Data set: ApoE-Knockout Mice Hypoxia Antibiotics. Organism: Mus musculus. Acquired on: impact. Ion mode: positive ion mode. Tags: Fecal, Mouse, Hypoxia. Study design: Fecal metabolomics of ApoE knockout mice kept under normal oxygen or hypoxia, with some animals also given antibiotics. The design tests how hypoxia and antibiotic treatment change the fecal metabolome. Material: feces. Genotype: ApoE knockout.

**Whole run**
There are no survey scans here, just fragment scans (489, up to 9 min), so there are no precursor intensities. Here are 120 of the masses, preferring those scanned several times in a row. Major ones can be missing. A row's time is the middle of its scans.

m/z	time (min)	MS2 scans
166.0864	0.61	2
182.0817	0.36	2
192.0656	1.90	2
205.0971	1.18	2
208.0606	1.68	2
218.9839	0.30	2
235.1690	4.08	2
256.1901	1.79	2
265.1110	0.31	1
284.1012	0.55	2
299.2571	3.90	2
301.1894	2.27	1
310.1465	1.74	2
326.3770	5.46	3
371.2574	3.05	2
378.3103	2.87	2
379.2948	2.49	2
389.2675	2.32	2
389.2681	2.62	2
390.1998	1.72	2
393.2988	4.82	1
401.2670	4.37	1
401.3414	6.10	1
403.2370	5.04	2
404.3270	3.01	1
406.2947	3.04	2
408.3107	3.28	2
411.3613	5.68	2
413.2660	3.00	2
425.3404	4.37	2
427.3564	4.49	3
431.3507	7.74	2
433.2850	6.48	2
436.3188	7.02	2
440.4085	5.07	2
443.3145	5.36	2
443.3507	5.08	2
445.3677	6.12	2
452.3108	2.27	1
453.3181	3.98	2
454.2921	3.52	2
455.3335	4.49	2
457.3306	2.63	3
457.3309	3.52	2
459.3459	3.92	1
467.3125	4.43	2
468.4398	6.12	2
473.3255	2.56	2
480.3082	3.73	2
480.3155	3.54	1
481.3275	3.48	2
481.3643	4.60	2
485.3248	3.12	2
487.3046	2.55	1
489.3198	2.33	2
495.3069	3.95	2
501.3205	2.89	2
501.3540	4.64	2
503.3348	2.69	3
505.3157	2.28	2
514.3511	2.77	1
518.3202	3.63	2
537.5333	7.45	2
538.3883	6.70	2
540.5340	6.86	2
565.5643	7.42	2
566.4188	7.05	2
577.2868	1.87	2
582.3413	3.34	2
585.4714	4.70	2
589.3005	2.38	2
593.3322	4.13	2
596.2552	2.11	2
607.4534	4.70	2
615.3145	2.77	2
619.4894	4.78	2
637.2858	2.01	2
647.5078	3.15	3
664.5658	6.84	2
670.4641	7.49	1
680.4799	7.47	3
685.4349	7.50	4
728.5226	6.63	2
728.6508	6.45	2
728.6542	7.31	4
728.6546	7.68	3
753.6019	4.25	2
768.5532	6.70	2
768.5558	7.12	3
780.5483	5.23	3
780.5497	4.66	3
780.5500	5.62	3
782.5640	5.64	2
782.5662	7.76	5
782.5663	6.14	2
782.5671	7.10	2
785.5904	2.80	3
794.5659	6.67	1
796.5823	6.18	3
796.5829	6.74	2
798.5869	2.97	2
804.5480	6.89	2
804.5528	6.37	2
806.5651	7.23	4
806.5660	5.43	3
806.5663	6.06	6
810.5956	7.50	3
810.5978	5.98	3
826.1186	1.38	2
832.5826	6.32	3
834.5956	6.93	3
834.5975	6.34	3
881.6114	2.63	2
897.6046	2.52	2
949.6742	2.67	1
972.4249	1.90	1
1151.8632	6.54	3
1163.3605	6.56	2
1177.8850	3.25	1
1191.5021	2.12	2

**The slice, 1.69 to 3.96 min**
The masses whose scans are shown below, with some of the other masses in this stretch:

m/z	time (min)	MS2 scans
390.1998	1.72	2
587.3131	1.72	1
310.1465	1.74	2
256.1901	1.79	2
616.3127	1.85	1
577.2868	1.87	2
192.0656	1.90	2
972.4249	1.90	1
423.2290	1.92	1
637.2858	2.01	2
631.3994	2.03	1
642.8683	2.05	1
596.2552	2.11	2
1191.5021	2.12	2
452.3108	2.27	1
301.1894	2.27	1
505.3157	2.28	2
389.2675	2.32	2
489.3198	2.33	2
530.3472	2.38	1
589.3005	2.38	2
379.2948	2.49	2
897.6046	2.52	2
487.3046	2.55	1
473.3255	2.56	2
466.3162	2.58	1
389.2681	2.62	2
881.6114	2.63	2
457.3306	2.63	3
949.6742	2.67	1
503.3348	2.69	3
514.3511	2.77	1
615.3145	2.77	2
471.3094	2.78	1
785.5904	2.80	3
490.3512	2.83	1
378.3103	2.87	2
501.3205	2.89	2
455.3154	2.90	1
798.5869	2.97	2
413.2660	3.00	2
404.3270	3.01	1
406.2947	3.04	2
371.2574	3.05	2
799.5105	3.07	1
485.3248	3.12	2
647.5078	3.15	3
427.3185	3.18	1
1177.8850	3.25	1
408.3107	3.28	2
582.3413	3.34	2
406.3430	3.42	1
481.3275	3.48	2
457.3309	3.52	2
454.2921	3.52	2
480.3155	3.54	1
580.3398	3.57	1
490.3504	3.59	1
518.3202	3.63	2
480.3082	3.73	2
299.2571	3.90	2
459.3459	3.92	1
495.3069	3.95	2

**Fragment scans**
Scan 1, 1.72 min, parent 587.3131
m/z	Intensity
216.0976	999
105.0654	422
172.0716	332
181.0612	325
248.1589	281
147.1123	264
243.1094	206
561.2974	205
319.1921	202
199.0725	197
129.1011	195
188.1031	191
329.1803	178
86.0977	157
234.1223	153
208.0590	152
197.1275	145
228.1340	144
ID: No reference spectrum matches. No formula scored well. Fragments with one fitting formula: 147.1123 C6H15N2O2+, 105.0654 C3H9N2O2+.

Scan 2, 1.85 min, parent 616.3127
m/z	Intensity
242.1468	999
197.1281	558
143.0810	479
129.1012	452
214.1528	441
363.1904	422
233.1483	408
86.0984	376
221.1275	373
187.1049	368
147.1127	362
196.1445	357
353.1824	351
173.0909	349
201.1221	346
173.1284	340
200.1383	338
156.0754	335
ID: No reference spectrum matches. No formula scored well. Fragments with one fitting formula: 143.0810 C6H11N2O2+.

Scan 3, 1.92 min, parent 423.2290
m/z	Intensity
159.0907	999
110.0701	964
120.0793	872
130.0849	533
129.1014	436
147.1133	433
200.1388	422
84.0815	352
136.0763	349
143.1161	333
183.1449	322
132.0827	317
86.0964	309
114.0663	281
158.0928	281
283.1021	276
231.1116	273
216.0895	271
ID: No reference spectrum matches. No formula scored well. Fragments with one fitting formula: 159.0907 C10H11N2+, 136.0763 C8H10NO+, 86.0964 C5H12N+, 84.0815 C5H10N+. Commonly read as 159.0907 (tryptophan immonium), 136.0763 (tyrosine immonium), 86.0964 (leucine or isoleucine immonium), though other structures fit.

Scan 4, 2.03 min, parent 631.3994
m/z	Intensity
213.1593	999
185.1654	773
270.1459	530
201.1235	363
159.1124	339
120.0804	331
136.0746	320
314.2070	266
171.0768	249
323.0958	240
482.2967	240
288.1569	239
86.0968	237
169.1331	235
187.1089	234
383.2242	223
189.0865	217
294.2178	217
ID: Ion C29H55N6O9+, likely [M+H]+ of C29H54N6O9; structure open. Confidence 0.77.
Peaks: 482.2967 C23H40N5O6+; 383.2242 C13H31N6O7+; 314.2070 C15H28N3O4+; 294.2178 C16H28N3O2+; 213.1593 C11H21N2O2+; 201.1235 C9H17N2O3+; 189.0865 C7H13N2O4+; 185.1654 C10H21N2O+; 171.0768 C7H11N2O3+; 169.1331 C9H17N2O+; 159.1124 C7H15N2O2+; 136.0746 C8H10NO+; 120.0804 C8H10N+; 86.0968 C5H12N+

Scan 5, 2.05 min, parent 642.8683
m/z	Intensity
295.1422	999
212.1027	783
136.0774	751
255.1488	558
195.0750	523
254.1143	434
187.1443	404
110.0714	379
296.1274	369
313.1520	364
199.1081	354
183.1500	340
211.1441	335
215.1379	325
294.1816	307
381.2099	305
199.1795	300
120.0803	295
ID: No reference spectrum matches. No formula scored well. Fragments with one fitting formula: 120.0803 C8H10N+. Commonly read as 120.0803 (phenylalanine immonium), though other structures fit.

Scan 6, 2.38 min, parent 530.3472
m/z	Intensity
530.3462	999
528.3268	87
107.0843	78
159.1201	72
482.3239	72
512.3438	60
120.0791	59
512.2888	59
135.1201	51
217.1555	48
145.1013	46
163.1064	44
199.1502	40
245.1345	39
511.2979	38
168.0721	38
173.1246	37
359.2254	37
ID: Ion formula probably C29H49NNaO6+. This ion alone may not settle the call.

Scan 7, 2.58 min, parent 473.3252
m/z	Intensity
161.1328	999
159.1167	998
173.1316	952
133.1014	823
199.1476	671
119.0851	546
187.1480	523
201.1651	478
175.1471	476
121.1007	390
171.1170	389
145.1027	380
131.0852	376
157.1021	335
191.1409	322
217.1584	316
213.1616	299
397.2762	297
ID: Ion formula C29H45O5+; adduct and structure open. Confidence 1.00.
Peaks: 217.1584 C15H21O+; 199.1476 C15H19+; 187.1480 C14H19+; 175.1471 C13H19+; 173.1316 C13H17+; 171.1170 C13H15+; 161.1328 C12H17+; 159.1167 C12H15+; 133.1014 C10H13+; 131.0852 C10H11+; 121.1007 C9H13+; 119.0851 C9H11+

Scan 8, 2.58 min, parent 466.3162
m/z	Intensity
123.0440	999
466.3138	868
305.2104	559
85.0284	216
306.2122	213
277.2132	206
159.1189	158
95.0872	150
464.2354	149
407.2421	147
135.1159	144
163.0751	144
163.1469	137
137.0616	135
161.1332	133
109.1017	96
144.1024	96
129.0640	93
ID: Ion formula C26H44NO6+; adduct and structure open. Confidence 0.91.
Peaks: 466.3138 precursor; 407.2421 C23H35O6+; 305.2104 C19H29O3+; 163.1469 C12H19+; 163.0751 C10H11O2+; 161.1332 C12H17+; 144.1024 C7H14NO2+; 135.1159 C10H15+; 123.0440 C7H7O2+; 109.1017 C8H13+; 85.0284 C4H5O2+

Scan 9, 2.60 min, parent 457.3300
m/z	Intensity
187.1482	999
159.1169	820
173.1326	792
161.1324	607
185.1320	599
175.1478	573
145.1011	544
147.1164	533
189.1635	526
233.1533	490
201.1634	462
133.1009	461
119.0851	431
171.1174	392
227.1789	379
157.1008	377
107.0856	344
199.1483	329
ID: Ion formula C29H45O4+; adduct and structure open. Confidence 1.00.
Peaks: 233.1533 C15H21O2+; 227.1789 C17H23+; 201.1634 C15H21+; 199.1483 C15H19+; 189.1635 C14H21+; 187.1482 C14H19+; 185.1320 C14H17+; 175.1478 C13H19+; 173.1326 C13H17+; 171.1174 C13H15+; 161.1324 C12H17+; 159.1169 C12H15+; 157.1008 C12H13+; 147.1164 C11H15+; 145.1011 C11H13+; 133.1009 C10H13+; 119.0851 C9H11+; 107.0856 C8H11+

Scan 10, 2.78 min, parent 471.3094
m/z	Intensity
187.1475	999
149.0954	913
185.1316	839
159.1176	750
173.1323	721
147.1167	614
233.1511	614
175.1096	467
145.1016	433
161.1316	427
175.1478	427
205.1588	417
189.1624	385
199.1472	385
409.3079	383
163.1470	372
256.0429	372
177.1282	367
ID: Ion formula C29H43O5+; adduct and structure open. Confidence 0.98.
Peaks: 409.3079 C28H41O2+; 205.1588 C14H21O+; 199.1472 C15H19+; 189.1624 C14H21+; 187.1475 C14H19+; 185.1316 C14H17+; 177.1282 C12H17O+; 175.1478 C13H19+; 173.1323 C13H17+; 163.1470 C12H19+; 161.1316 C12H17+; 149.0954 C10H13O+; 147.1167 C11H15+; 145.1016 C11H13+

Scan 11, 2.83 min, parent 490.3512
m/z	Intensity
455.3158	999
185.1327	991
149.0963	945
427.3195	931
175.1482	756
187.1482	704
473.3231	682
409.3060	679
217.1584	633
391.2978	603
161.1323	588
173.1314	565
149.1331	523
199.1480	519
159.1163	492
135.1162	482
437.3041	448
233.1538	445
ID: Ion formula C29H48NO5+; adduct and structure open. Confidence 0.97.
Peaks: 473.3231 C29H45O5+; 455.3158 C29H43O4+; 437.3041 C29H41O3+; 427.3195 C28H43O3+; 391.2978 C28H39O+; 233.1538 C15H21O2+; 217.1584 C15H21O+; 199.1480 C15H19+; 187.1482 C14H19+; 185.1327 C14H17+; 175.1482 C13H19+; 173.1314 C13H17+; 161.1323 C12H17+; 159.1163 C12H15+; 149.1331 C11H17+; 149.0963 C10H13O+; 135.1162 C10H15+

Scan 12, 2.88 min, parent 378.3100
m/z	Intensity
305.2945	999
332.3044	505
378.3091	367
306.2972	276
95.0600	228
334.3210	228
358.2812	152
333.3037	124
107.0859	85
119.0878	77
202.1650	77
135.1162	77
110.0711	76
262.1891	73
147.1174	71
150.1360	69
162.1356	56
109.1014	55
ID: Ion C22H40N3O2+, likely [M+H]+ of C22H39N3O2; structure open. Confidence 0.91. Class: Carboxylic acids and derivatives.
Peaks: 378.3091 precursor; 334.3210 C21H40N3+; 332.3044 C21H38N3+; 305.2945 C20H37N2+; 147.1174 C11H15+; 135.1162 C10H15+; 110.0711 C5H8N3+; 109.1014 C8H13+; 107.0859 C8H11+; 95.0600 C5H7N2+
Candidates for C22H39N3O2 [M+H]+, with the chance of each: 19% CCCCCCCCCCCCCCCC1NC(C(=O)O)Cc2[nH]cnc21 (in silico); 81% other

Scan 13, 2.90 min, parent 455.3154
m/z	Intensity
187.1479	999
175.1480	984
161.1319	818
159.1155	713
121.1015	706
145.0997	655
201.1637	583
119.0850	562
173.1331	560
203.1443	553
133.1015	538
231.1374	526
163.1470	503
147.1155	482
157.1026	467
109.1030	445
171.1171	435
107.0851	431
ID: Level 3: related to the [M+H]+ ion of a known compound, C=C(C)C1CCC2(C(=O)O)CCC3(C)C(CCC4C5(C)CCC(=O)C(C)(C)C5C(O)CC43C)C12, with -CH4 (-16.0313 Da). Likely C29H42O4, observed as [M+H]+. The link is tentative.
Peaks: 201.1637 C15H21+; 187.1479 C14H19+; 175.1480 C13H19+; 173.1331 C13H17+; 171.1171 C13H15+; 163.1470 C12H19+; 161.1319 C12H17+; 133.1015 C10H13+; 121.1015 C9H13+; 119.0850 C9H11+; 107.0851 C8H11+

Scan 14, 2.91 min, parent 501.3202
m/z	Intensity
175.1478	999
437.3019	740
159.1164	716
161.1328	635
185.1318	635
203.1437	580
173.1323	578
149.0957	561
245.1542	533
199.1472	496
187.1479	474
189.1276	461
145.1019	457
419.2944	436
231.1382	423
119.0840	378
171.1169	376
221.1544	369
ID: Ion formula C30H45O6+; adduct and structure open. Confidence 1.00. Class: Prenol lipids.
Peaks: 437.3019 C29H41O3+; 419.2944 C29H39O2+; 245.1542 C16H21O2+; 231.1382 C15H19O2+; 221.1544 C14H21O2+; 203.1437 C14H19O+; 199.1472 C15H19+; 189.1276 C13H17O+; 187.1479 C14H19+; 185.1318 C14H17+; 175.1478 C13H19+; 173.1323 C13H17+; 171.1169 C13H15+; 161.1328 C12H17+; 159.1164 C12H15+; 149.0957 C10H13O+; 145.1019 C11H13+

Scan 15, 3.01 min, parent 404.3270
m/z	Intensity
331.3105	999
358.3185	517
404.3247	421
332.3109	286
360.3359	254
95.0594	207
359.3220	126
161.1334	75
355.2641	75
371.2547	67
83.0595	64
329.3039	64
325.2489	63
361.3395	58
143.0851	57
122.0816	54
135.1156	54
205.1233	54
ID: Ion C24H42N3O2+, likely [M+H]+ of C24H41N3O2; structure open. Confidence 0.92. Class: Carboxylic acids and derivatives.
Peaks: 404.3247 precursor; 360.3359 C23H42N3+; 331.3105 C22H39N2+; 205.1233 C13H17O2+; 143.0851 C11H11+; 135.1156 C10H15+; 95.0594 C5H7N2+; 83.0595 C4H7N2+
Candidates for C24H41N3O2 [M+H]+, with the chance of each: 20% CCCCCCCCC=CCCCCCCCC1NC(C(=O)O)Cc2[nH]cnc21 (in silico); 80% other

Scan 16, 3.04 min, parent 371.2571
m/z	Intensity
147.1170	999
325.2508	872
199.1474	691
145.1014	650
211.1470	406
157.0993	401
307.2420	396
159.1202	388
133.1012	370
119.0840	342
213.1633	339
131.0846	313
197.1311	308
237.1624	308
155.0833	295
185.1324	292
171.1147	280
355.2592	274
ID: Ion formula C24H35O3+; adduct and structure open. Confidence 1.00. Class: Steroids and steroid derivatives.
Peaks: 325.2508 C23H33O+; 307.2420 C23H31+; 237.1624 C18H21+; 213.1633 C16H21+; 211.1470 C16H19+; 199.1474 C15H19+; 197.1311 C15H17+; 185.1324 C14H17+; 147.1170 C11H15+; 145.1014 C11H13+; 133.1012 C10H13+; 131.0846 C10H11+

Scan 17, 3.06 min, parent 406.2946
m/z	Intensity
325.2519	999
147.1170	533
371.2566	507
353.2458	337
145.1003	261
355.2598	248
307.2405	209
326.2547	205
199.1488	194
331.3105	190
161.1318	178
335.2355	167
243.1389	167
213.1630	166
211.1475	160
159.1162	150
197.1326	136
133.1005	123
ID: Ion C24H40NO4+, likely [M+NH4]+ of C24H36O4; structure open. Confidence 0.94. Class: Steroids and steroid derivatives.
Peaks: 371.2566 C24H35O3+; 353.2458 C24H33O2+; 335.2355 C24H31O+; 325.2519 C23H33O+; 307.2405 C23H31+; 213.1630 C16H21+; 211.1475 C16H19+; 199.1488 C15H19+; 197.1326 C15H17+; 161.1318 C12H17+; 159.1162 C12H15+; 147.1170 C11H15+; 145.1003 C11H13+; 133.1005 C10H13+
Candidates for C24H36O4 [M+NH4]+, with the chance of each: 45% 3,12-Diketocholanic acid, CC(CCC(=O)O)C1CCC2C3CCC4CC(=O)CCC4(C)C3CC(=O)C12C; 7% 3,7-Diketocholanic acid, CC(CCC(=O)O)C1CCC2C3C(=O)CC4CC(=O)CCC4(C)C3CCC12C; 48% other

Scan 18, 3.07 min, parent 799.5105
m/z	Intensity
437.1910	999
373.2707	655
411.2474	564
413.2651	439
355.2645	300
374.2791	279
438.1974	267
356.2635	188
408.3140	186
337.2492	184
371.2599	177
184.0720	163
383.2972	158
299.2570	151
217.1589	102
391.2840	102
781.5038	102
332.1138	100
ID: Appears at about the same time as scan 17, and together they fit one molecule, C24H36O4, as [M+NH4]+ there and [2M+Na]+ here. The ion is then C48H72NaO8+.
Peaks: 781.5038 C48H70NaO7+; 413.2651 C24H38NaO4+; 411.2474 C24H36NaO4+; 391.2840 C24H39O4+; 355.2645 C24H35O2+; 337.2492 C22H34NaO+; 299.2570 C18H35O3+; 217.1589 C15H21O+

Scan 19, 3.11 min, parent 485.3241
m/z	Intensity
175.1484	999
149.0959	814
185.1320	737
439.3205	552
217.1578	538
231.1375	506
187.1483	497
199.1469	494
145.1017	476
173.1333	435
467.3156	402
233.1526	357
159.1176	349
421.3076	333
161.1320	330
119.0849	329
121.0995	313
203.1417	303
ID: Ion C30H45O5+, likely [M+H]+ of C30H44O5; structure open. Confidence 0.92.
Peaks: 467.3156 C30H43O4+; 439.3205 C29H43O3+; 421.3076 C29H41O2+; 233.1526 C15H21O2+; 231.1375 C15H19O2+; 217.1578 C15H21O+; 203.1417 C14H19O+; 199.1469 C15H19+; 187.1483 C14H19+; 185.1320 C14H17+; 175.1484 C13H19+; 161.1320 C12H17+; 159.1176 C12H15+; 149.0959 C10H13O+; 145.1017 C11H13+; 119.0849 C9H11+

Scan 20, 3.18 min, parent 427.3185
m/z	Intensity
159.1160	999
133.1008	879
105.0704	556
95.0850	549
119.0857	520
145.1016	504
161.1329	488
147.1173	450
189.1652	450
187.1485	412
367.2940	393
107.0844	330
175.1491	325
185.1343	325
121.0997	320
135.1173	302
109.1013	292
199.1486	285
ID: Ion formula probably C28H43O3+. Confidence 0.76.
Peaks: 199.1486 C15H19+; 187.1485 C14H19+; 161.1329 C12H17+; 159.1160 C12H15+; 147.1173 C11H15+; 145.1016 C11H13+; 135.1173 C10H15+; 133.1008 C10H13+; 119.0857 C9H11+; 109.1013 C8H13+; 107.0844 C8H11+; 105.0704 C8H9+; 95.0850 C7H11+

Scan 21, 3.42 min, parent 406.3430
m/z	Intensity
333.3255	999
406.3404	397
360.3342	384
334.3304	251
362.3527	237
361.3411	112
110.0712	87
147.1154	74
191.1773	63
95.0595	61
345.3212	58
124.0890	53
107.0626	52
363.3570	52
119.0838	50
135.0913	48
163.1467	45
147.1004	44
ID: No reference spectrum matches. No formula scored well. Losses from the precursor: CO2 to 362.3527. Fragments with one fitting formula: 95.0595 C5H7N2+.

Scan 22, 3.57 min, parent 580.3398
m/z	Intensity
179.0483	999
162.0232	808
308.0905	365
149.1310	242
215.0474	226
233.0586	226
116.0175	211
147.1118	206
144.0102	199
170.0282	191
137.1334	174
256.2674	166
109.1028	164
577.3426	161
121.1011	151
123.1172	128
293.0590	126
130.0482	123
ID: Ion C30H50N3O6S+, likely [M+H]+ of C30H49N3O6S; structure open. Confidence 0.74. Class: Carboxylic acids and derivatives.
Peaks: 147.1118 C6H15N2O2+; 144.0102 C5H6NO2S+; 123.1172 C9H15+; 121.1011 C9H13+
Candidates for C30H49N3O6S [M+H]+, with the chance of each: 39% CC(C)=CCCC(C)=CCCC(C)=CCCC(C)=CCNC(CCC(=O)NC(CS)C(=O)NCC(=O)O)C(=O)O; 26% CC(C)=CCCC(C)=CCCC(C)=CCCC(C)=CCSCC(NC(=O)CCC(N)C(=O)O)C(=O)NCC(=O)O; 35% other

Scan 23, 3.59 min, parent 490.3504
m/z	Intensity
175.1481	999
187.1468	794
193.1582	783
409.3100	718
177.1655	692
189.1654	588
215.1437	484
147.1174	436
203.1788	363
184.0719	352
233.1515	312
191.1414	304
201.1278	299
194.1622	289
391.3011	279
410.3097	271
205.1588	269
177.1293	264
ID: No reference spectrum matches. No formula scored well. Fragments with one fitting formula: 147.1174 C11H15+.

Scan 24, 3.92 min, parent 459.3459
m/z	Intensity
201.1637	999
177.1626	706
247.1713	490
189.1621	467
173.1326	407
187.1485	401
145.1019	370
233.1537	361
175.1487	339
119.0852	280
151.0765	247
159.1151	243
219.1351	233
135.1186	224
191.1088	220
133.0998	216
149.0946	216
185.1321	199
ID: Ion C29H47O4+, likely [M+H]+ of C29H46O4; structure open.

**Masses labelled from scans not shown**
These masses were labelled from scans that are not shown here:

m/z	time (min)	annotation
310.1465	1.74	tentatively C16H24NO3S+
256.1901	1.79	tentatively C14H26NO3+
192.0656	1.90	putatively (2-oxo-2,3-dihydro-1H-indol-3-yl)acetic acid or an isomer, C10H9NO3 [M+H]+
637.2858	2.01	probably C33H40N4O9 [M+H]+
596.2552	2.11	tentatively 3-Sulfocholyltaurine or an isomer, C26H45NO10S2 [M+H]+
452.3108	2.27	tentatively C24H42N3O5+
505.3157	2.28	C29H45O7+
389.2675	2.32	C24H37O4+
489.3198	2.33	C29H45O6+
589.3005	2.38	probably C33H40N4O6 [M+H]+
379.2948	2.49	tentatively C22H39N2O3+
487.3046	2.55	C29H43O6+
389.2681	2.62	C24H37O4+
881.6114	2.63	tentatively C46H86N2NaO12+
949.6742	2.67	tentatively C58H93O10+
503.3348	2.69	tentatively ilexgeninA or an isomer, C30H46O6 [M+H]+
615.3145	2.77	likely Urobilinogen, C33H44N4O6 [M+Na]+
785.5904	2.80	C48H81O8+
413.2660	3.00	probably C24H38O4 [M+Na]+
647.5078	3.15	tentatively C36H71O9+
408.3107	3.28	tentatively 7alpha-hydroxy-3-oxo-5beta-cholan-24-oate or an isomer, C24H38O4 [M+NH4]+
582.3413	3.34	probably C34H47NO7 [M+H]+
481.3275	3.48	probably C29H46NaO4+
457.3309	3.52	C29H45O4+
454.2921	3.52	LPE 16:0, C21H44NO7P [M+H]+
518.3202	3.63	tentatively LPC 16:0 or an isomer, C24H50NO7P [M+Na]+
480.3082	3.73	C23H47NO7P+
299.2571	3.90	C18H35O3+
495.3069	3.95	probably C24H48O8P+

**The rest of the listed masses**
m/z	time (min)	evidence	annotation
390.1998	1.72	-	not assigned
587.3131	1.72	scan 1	not assigned
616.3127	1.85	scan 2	not assigned
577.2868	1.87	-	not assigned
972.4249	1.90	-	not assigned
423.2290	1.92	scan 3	not assigned
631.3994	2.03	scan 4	probably C29H54N6O9 [M+H]+
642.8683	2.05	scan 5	not assigned
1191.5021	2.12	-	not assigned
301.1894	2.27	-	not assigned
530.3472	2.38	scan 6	tentatively C29H49NNaO6+
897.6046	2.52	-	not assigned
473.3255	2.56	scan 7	C29H45O5+
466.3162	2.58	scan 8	C26H44NO6+
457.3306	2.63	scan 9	C29H45O4+
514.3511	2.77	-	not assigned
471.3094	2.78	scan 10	C29H43O5+
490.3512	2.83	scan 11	C29H48NO5+
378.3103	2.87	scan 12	probably C22H39N3O2 [M+H]+
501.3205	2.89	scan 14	C30H45O6+
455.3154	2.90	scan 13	probably C29H42O4 [M+H]+
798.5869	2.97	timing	probably [2M+NH4]+ of the molecule that gives 413.2660 (C24H38O4)
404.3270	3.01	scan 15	probably C24H41N3O2 [M+H]+
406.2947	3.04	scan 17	probably C24H36O4 [M+NH4]+
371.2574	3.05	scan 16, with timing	probably [M+H-H2O]+ of the molecule that gives 406.2947 (C24H36O4)
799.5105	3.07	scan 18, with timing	probably [2M+Na]+ of the molecule that gives 406.2947 (C24H36O4)
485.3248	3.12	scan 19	probably C30H44O5 [M+H]+
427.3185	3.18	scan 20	tentatively C28H43O3+
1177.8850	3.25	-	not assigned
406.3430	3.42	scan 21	not assigned
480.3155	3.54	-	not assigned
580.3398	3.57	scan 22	probably C30H49N3O6S [M+H]+
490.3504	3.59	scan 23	not assigned
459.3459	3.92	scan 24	probably C29H46O4 [M+H]+

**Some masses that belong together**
- At 3.00 min, 2 masses probably come from one molecule, C24H38O4: 413.2660 [M+Na]+ and 798.5869 [2M+NH4]+.
- At 3.04 min, 3 masses probably come from one molecule, C24H36O4: 406.2947 [M+NH4]+, 371.2574 [M+H-H2O]+ and 799.5105 [2M+Na]+.